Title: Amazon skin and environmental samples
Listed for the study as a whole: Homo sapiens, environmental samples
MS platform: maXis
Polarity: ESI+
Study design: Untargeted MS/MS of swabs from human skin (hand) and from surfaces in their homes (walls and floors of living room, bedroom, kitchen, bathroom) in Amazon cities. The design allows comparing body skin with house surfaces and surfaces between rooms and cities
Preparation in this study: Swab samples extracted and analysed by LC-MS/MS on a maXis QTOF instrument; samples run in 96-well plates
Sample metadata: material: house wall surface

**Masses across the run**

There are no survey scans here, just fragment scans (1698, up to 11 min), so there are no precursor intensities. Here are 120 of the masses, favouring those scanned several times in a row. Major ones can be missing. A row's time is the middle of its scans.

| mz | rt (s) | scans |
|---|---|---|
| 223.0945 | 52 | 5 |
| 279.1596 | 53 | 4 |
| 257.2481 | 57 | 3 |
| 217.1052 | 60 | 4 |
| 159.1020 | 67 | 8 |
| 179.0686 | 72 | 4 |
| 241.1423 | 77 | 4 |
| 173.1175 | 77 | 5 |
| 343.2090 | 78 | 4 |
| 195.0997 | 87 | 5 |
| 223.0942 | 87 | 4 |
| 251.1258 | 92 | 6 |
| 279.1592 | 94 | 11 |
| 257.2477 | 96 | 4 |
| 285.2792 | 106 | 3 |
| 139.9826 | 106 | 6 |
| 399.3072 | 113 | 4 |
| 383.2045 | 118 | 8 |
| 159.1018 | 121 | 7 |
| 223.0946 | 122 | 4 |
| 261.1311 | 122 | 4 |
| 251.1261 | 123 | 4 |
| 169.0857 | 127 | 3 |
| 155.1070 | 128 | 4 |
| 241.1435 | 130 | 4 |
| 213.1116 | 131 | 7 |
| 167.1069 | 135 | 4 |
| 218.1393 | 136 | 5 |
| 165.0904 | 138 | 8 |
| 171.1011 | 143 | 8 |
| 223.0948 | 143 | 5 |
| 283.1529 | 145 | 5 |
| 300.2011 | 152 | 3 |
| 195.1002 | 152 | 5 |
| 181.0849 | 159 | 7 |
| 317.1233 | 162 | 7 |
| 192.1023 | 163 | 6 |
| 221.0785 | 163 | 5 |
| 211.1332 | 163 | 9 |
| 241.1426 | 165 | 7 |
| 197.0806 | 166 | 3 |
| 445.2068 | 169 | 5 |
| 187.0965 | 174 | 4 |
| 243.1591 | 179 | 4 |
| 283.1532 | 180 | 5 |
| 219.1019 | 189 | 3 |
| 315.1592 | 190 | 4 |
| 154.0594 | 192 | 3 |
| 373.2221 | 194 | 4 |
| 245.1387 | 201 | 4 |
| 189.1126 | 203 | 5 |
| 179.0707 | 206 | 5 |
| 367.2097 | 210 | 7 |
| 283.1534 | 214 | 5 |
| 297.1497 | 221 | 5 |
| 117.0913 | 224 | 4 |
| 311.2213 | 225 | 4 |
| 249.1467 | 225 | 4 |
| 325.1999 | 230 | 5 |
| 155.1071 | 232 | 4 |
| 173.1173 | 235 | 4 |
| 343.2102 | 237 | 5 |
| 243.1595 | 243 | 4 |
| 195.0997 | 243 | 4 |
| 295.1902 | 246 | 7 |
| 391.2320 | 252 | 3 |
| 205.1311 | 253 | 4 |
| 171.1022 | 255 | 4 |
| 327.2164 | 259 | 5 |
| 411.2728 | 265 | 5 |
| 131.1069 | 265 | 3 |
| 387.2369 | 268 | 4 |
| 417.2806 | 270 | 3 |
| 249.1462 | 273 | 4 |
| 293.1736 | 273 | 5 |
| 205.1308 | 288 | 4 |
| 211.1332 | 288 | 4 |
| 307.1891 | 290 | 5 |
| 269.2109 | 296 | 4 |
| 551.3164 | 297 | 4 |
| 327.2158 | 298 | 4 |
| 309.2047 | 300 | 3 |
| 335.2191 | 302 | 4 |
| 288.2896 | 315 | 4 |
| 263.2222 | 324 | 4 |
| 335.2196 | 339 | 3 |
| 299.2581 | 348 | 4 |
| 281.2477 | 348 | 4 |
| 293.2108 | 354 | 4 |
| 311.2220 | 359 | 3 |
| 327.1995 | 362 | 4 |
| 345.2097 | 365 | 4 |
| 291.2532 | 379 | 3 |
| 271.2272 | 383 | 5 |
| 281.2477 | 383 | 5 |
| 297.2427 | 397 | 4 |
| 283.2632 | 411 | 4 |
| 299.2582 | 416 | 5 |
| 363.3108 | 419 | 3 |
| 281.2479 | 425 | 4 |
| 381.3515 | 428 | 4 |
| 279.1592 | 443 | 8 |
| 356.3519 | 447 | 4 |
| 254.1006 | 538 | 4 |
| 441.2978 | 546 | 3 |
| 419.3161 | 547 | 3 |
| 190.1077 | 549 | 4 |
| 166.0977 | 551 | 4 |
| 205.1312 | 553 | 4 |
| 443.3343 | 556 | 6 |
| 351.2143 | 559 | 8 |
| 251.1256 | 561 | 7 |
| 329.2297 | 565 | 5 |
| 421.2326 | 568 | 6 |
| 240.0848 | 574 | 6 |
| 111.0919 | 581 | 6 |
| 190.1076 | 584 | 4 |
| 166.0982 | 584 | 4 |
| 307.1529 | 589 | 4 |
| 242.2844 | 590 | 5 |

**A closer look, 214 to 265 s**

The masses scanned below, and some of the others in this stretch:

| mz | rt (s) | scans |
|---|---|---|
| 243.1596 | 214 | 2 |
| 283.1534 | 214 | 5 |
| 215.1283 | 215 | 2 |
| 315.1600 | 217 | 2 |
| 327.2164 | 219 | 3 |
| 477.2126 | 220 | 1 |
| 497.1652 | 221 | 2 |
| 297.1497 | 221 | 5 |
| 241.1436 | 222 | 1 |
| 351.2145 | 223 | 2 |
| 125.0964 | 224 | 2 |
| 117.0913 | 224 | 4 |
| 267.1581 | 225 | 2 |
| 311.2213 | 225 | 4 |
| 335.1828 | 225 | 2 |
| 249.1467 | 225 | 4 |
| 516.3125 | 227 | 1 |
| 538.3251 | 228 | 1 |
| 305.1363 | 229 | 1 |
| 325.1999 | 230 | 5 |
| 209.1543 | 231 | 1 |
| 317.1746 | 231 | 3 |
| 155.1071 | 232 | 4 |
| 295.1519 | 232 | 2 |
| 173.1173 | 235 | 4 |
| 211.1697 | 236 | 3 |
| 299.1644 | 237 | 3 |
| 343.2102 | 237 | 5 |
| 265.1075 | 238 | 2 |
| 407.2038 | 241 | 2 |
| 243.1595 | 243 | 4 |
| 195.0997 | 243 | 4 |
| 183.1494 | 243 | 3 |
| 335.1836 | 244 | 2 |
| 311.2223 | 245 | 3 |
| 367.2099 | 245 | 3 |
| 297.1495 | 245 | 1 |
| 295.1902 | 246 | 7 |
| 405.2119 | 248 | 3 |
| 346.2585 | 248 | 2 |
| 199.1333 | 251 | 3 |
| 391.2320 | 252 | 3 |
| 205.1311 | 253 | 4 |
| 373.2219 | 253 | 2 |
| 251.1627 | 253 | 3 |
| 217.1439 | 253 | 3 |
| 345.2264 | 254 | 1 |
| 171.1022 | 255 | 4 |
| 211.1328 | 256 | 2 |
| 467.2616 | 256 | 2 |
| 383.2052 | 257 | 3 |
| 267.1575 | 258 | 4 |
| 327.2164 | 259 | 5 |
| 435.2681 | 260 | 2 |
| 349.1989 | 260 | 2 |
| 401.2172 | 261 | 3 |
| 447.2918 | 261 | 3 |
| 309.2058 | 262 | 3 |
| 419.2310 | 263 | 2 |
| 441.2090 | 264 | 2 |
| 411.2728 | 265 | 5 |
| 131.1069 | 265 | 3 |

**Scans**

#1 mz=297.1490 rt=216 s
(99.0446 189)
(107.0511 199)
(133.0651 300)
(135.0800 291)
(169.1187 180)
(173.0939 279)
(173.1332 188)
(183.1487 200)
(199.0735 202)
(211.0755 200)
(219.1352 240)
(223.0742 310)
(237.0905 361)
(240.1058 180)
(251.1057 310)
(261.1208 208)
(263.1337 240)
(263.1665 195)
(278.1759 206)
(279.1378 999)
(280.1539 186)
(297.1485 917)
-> C19H21O3+; most likely C19H20O3 as [M+H]+. No structure assigned.

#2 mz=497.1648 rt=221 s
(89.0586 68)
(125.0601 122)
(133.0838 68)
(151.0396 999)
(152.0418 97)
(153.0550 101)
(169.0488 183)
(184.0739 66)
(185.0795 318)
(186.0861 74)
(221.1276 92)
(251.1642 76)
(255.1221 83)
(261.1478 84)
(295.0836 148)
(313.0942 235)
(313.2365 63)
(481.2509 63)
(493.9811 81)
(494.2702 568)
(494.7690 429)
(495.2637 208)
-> Tentatively COc1cc(C(=O)OCC2OC(Oc3cc(OC)c(OC)c(OC)c3)C(O)C(O)C2O)ccc1O or a related isomer (C23H28O12, [M+H]+).

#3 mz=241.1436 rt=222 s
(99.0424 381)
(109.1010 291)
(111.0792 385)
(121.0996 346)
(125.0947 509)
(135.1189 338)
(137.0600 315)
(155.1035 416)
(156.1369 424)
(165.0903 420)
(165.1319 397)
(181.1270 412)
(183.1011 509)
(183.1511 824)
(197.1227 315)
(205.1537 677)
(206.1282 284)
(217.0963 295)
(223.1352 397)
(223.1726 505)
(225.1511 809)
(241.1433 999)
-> Ion formula probably C13H21O4+. Much of the strong signal is not assigned to this ion.

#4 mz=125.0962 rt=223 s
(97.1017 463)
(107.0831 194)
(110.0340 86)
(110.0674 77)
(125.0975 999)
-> C8H13O+; most likely C8H12O as [M+H]+. No structure assigned.
Structure candidates for C8H12O [M+H]+, most likely first: 0.14 2,3,4-trimethylcyclopent-2-en-1-one, CC1=C(C)C(C)CC1=O; 0.06 2,2,4-trimethylcyclopent-3-en-1-one, CC1=CC(C)(C)C(=O)C1; 0.03 2,4,4-trimethylcyclopent-2-en-1-one, CC1=CC(C)(C)CC1=O; 0.77 something else
Assigned peaks: 97.1017: C7H13+ loss of CO; 125.0975: precursor

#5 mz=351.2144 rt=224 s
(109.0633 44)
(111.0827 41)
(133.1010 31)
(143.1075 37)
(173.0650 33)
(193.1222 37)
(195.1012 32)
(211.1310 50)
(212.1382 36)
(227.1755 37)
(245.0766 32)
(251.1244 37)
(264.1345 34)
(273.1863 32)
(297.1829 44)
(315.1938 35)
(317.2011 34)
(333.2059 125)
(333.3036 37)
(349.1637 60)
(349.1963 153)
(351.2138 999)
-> Mass differences fit 2 H2O to 315.1938, 3 H2O to 297.1829. Low-mass fragments fit 143.1075 C8H15O2+, 133.1010 C10H13+. No formula scored well. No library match.

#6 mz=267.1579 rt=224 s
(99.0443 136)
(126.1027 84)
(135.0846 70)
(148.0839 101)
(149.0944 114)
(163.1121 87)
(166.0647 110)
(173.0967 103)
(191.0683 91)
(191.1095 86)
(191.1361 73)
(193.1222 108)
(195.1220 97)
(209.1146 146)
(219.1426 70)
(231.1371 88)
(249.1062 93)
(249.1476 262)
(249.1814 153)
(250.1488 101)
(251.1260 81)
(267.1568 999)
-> Mass differences fit H2O to 249.1476, 2 H2O to 231.1371. Low-mass fragments fit 163.1121 C11H15O+. No formula scored well. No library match.

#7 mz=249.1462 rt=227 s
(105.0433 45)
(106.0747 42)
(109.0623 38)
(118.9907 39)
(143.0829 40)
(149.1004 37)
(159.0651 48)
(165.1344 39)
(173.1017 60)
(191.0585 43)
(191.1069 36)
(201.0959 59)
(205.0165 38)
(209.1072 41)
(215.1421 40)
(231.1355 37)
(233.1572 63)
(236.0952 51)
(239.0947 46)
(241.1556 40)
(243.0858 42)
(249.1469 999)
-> Ion formula probably C13H22NaO3+. A better scan would help confirm this.

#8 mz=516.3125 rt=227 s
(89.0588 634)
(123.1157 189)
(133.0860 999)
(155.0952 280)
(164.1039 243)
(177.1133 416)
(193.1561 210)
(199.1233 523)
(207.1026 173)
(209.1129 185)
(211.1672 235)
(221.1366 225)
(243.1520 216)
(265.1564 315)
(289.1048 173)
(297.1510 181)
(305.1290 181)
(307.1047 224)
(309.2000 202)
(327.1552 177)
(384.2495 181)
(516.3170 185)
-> Low-mass fragments fit 89.0588 C4H9O2+. Often a marker: 89.0588 (polyethylene glycol unit); isomers are possible. No formula scored well. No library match.

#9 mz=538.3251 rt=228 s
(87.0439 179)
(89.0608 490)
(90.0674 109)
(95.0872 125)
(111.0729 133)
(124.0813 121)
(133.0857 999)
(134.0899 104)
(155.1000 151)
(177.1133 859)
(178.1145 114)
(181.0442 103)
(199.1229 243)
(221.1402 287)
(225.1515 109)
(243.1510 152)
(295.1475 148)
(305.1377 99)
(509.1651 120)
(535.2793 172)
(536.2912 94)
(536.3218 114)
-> Low-mass fragments fit 89.0608 C4H9O2+, 87.0439 C4H7O2+. Often a marker: 89.0608 (polyethylene glycol unit); isomers are possible. No formula scored well. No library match.

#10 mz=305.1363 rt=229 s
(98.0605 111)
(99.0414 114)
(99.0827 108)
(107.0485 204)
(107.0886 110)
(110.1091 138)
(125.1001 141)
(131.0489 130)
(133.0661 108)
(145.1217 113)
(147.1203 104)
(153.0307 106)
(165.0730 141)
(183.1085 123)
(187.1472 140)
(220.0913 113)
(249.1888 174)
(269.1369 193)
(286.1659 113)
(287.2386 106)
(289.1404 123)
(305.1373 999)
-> Ion formula probably C15H22NaO5+.

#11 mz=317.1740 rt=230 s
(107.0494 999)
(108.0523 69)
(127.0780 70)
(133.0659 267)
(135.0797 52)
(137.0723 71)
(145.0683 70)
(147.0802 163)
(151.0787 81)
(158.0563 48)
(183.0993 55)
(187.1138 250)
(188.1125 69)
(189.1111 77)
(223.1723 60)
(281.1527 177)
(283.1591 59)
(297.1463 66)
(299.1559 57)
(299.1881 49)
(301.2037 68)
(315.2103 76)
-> Ion formula probably C19H25O4+.
Assigned peaks: 107.0494: C7H7O+; 133.0659: C9H9O+; 135.0797: C9H11O+; 147.0802: C10H11O+; 189.1111: C9H17O4+; 281.1527: C19H21O2+ loss of 2 H2O

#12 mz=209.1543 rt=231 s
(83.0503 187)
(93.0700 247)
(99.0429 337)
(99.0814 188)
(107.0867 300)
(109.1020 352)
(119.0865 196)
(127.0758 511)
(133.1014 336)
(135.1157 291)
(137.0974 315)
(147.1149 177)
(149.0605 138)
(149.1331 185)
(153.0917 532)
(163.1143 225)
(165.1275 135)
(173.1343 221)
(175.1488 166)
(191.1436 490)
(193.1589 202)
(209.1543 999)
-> C13H21O2+; most likely C13H20O2 as [M+H]+. No structure assigned.

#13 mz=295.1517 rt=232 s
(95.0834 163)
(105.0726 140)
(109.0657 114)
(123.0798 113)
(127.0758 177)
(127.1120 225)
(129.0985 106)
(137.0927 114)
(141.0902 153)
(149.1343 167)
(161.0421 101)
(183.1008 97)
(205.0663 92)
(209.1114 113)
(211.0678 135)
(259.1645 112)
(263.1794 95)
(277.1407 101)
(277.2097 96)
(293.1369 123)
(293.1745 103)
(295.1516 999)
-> Ion formula probably C14H24NaO5+. This ion alone may not settle the call.

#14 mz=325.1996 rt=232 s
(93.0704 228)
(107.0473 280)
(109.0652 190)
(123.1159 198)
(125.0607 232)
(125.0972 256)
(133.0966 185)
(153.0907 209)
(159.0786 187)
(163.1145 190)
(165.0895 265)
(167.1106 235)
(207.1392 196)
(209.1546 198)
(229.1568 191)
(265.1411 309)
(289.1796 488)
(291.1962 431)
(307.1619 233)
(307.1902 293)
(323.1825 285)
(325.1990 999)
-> Ion formula probably C18H29O5+. A better scan would help confirm this.

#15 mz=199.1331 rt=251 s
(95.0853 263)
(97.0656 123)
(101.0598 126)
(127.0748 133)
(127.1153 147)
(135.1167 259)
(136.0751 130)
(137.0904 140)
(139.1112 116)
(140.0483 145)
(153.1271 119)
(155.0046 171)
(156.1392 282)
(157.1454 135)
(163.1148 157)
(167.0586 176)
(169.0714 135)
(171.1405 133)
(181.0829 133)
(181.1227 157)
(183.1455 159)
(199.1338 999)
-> Ion formula C11H19O3+; adduct and structure open.

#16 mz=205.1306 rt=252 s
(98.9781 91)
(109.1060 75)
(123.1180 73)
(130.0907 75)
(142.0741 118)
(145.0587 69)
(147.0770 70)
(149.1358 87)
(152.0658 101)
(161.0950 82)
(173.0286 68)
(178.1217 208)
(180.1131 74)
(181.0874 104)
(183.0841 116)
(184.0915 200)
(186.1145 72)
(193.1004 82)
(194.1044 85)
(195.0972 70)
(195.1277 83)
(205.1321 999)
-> Ion formula probably C10H18N2NaO+. This ion alone may not settle the call.

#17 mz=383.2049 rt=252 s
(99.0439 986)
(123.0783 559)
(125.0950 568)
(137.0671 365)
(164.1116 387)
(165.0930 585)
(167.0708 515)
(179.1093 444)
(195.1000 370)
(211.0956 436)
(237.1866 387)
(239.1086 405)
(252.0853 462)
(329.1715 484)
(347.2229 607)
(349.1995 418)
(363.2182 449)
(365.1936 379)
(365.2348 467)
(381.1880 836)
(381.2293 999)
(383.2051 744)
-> Ion formula probably C18H32NaO7+. The call may need more than this one scan.

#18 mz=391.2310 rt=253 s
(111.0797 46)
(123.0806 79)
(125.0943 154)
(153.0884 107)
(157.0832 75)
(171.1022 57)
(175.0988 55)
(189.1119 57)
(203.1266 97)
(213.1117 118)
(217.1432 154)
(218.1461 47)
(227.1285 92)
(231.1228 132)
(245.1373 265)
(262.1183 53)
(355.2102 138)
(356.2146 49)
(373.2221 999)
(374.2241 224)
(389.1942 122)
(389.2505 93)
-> Ion formula probably C19H35O8+.
Assigned peaks: 111.0797: C7H11O+; 123.0806: C8H11O+; 171.1022: C9H15O3+; 189.1119: C9H17O4+; 203.1266: C10H19O4+; 213.1117: C11H17O4+; 217.1432: C11H21O4+; 227.1285: C12H19O4+; 231.1228: C11H19O5+; 245.1373: C12H21O5+; 355.2102: C19H31O6+ loss of 2 H2O; 373.2221: C19H33O7+ loss of H2O

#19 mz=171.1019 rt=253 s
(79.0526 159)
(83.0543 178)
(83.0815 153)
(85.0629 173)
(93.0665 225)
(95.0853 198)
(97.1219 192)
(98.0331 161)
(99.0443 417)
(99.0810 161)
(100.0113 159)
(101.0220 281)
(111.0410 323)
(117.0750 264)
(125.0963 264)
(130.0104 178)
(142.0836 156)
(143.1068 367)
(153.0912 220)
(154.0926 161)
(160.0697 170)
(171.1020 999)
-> Ion formula C9H15O3+; adduct and structure open.

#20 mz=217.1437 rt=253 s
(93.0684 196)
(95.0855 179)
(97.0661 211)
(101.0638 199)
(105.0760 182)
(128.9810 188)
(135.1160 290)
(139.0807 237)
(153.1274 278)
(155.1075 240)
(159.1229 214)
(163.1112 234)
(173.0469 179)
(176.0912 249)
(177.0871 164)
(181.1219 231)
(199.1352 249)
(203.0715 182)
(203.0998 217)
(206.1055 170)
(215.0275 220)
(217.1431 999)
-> C11H21O4+; most likely C11H20O4 as [M+H]+. No structure assigned.

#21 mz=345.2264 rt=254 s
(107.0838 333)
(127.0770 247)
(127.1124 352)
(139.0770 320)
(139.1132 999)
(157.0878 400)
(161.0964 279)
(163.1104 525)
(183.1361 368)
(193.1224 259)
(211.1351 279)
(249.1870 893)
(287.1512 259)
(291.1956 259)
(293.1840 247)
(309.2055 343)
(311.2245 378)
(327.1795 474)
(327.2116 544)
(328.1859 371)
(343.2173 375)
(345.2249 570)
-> Ion formula probably C18H33O6+. A better scan would help confirm this.

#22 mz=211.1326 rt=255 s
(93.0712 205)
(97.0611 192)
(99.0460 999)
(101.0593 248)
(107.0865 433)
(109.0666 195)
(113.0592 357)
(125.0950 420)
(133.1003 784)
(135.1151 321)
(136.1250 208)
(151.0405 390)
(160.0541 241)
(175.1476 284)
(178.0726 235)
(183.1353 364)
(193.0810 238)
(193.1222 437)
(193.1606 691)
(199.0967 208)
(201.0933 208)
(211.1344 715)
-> Ion formula C12H19O3+; adduct and structure open. Much of the strong signal is not assigned to this ion.

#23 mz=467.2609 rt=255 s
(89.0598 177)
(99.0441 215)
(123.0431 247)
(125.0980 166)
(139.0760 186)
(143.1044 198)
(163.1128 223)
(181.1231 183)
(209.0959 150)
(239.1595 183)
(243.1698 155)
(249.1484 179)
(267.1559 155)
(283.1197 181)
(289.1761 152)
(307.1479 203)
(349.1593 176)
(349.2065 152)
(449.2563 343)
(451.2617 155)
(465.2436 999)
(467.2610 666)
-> Low-mass fragments fit 163.1128 C11H15O+, 89.0598 C4H9O2+. Often a marker: 89.0598 (polyethylene glycol unit); isomers are possible. No formula scored well. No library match.

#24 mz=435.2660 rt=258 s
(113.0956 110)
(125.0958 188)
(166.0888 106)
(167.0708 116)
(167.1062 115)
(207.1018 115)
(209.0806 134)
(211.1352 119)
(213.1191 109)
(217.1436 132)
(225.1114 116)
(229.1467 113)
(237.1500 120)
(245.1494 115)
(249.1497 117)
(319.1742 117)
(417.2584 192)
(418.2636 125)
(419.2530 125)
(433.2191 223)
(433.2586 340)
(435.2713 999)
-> No formula scored well. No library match.

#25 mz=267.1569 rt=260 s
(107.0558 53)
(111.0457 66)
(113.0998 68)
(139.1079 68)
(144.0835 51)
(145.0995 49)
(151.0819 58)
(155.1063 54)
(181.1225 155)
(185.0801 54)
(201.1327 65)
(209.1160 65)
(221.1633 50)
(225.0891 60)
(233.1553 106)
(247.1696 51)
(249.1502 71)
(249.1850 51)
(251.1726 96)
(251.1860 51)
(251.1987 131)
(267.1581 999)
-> Ion formula probably C13H24NaO4+. A better scan would help confirm this.

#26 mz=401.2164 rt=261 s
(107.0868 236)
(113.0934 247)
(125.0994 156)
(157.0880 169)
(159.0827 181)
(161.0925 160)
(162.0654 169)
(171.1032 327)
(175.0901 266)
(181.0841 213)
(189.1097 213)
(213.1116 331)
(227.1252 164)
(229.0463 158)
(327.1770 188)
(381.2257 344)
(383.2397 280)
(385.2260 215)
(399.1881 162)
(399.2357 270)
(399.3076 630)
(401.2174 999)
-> Ion formula probably C20H33O8+. A better scan would help confirm this. Much of the strong signal is not assigned to this ion.

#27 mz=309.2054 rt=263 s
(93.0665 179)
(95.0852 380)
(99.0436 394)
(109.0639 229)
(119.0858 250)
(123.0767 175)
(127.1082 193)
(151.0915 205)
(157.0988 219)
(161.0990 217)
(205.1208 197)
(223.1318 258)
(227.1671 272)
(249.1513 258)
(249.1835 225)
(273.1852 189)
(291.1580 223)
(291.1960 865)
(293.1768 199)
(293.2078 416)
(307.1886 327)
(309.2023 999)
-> Mass differences fit 2 H2O to 273.1852, C2H4O2 to 249.1835. Low-mass fragments fit 119.0858 C9H11+, 95.0852 C7H11+. No formula scored well. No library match.

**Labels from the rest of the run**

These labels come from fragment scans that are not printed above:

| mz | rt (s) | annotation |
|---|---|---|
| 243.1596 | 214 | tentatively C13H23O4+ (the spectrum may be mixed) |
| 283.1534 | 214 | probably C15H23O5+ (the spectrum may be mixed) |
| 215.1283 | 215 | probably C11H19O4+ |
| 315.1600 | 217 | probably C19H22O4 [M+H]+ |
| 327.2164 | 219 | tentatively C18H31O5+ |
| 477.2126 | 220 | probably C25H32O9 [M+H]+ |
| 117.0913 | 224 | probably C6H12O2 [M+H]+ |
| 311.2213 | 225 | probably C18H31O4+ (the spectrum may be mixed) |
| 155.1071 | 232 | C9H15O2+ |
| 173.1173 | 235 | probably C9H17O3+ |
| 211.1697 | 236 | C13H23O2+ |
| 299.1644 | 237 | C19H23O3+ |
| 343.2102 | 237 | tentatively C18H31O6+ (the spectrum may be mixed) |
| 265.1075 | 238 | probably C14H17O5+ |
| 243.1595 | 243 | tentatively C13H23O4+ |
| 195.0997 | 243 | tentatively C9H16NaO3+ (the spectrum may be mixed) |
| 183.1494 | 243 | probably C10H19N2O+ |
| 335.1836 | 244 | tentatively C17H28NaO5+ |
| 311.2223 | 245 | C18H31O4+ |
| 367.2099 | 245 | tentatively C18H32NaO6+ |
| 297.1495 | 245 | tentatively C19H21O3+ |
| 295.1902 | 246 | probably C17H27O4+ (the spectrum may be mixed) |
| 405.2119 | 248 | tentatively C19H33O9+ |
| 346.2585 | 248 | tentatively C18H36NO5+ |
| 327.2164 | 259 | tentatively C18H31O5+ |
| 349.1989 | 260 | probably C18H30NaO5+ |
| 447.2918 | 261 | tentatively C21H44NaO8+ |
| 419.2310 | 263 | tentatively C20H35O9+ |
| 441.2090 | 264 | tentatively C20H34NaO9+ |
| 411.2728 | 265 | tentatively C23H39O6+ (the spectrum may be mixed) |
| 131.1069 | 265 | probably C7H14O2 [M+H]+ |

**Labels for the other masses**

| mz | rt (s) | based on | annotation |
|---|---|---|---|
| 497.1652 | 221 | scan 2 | tentatively COc1cc(C(=O)OCC2OC(Oc3cc(OC)c(OC)c(OC)c3)C(O)C(O)C2O)ccc1O or an isomer, C23H28O12 [M+H]+ |
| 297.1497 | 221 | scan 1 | probably C19H20O3 [M+H]+ |
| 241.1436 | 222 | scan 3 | tentatively C13H21O4+ (the spectrum may be mixed) |
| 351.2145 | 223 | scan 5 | no label |
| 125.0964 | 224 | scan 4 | probably C8H12O [M+H]+ |
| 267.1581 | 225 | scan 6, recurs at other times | no label (perhaps background, or a peak's tail) |
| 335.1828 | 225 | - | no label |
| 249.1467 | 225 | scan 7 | tentatively C13H22NaO3+ |
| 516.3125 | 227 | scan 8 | no label |
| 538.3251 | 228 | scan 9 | no label |
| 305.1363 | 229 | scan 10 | tentatively C15H22NaO5+ |
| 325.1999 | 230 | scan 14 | tentatively C18H29O5+ |
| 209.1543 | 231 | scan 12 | probably C13H20O2 [M+H]+ |
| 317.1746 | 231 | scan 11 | tentatively C19H25O4+ |
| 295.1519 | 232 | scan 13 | tentatively C14H24NaO5+ |
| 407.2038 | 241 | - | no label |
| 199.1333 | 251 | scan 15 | probably C11H19O3+ |
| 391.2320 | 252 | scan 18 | tentatively C19H35O8+ |
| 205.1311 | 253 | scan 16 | tentatively C10H18N2NaO+ |
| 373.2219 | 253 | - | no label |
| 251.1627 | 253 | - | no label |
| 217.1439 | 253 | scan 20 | probably C11H20O4 [M+H]+ |
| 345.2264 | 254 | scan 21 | tentatively C18H33O6+ |
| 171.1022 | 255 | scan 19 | probably C9H15O3+ |
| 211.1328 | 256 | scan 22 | probably C12H19O3+ (the spectrum may be mixed) |
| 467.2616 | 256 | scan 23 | no label |
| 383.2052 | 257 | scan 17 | tentatively C18H32NaO7+ |
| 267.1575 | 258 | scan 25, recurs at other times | tentatively C13H24NaO4+ (perhaps background, or a peak's tail) |
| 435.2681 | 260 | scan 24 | no label |
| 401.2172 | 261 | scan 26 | tentatively C20H33O8+ (the spectrum may be mixed) |
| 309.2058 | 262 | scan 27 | no label |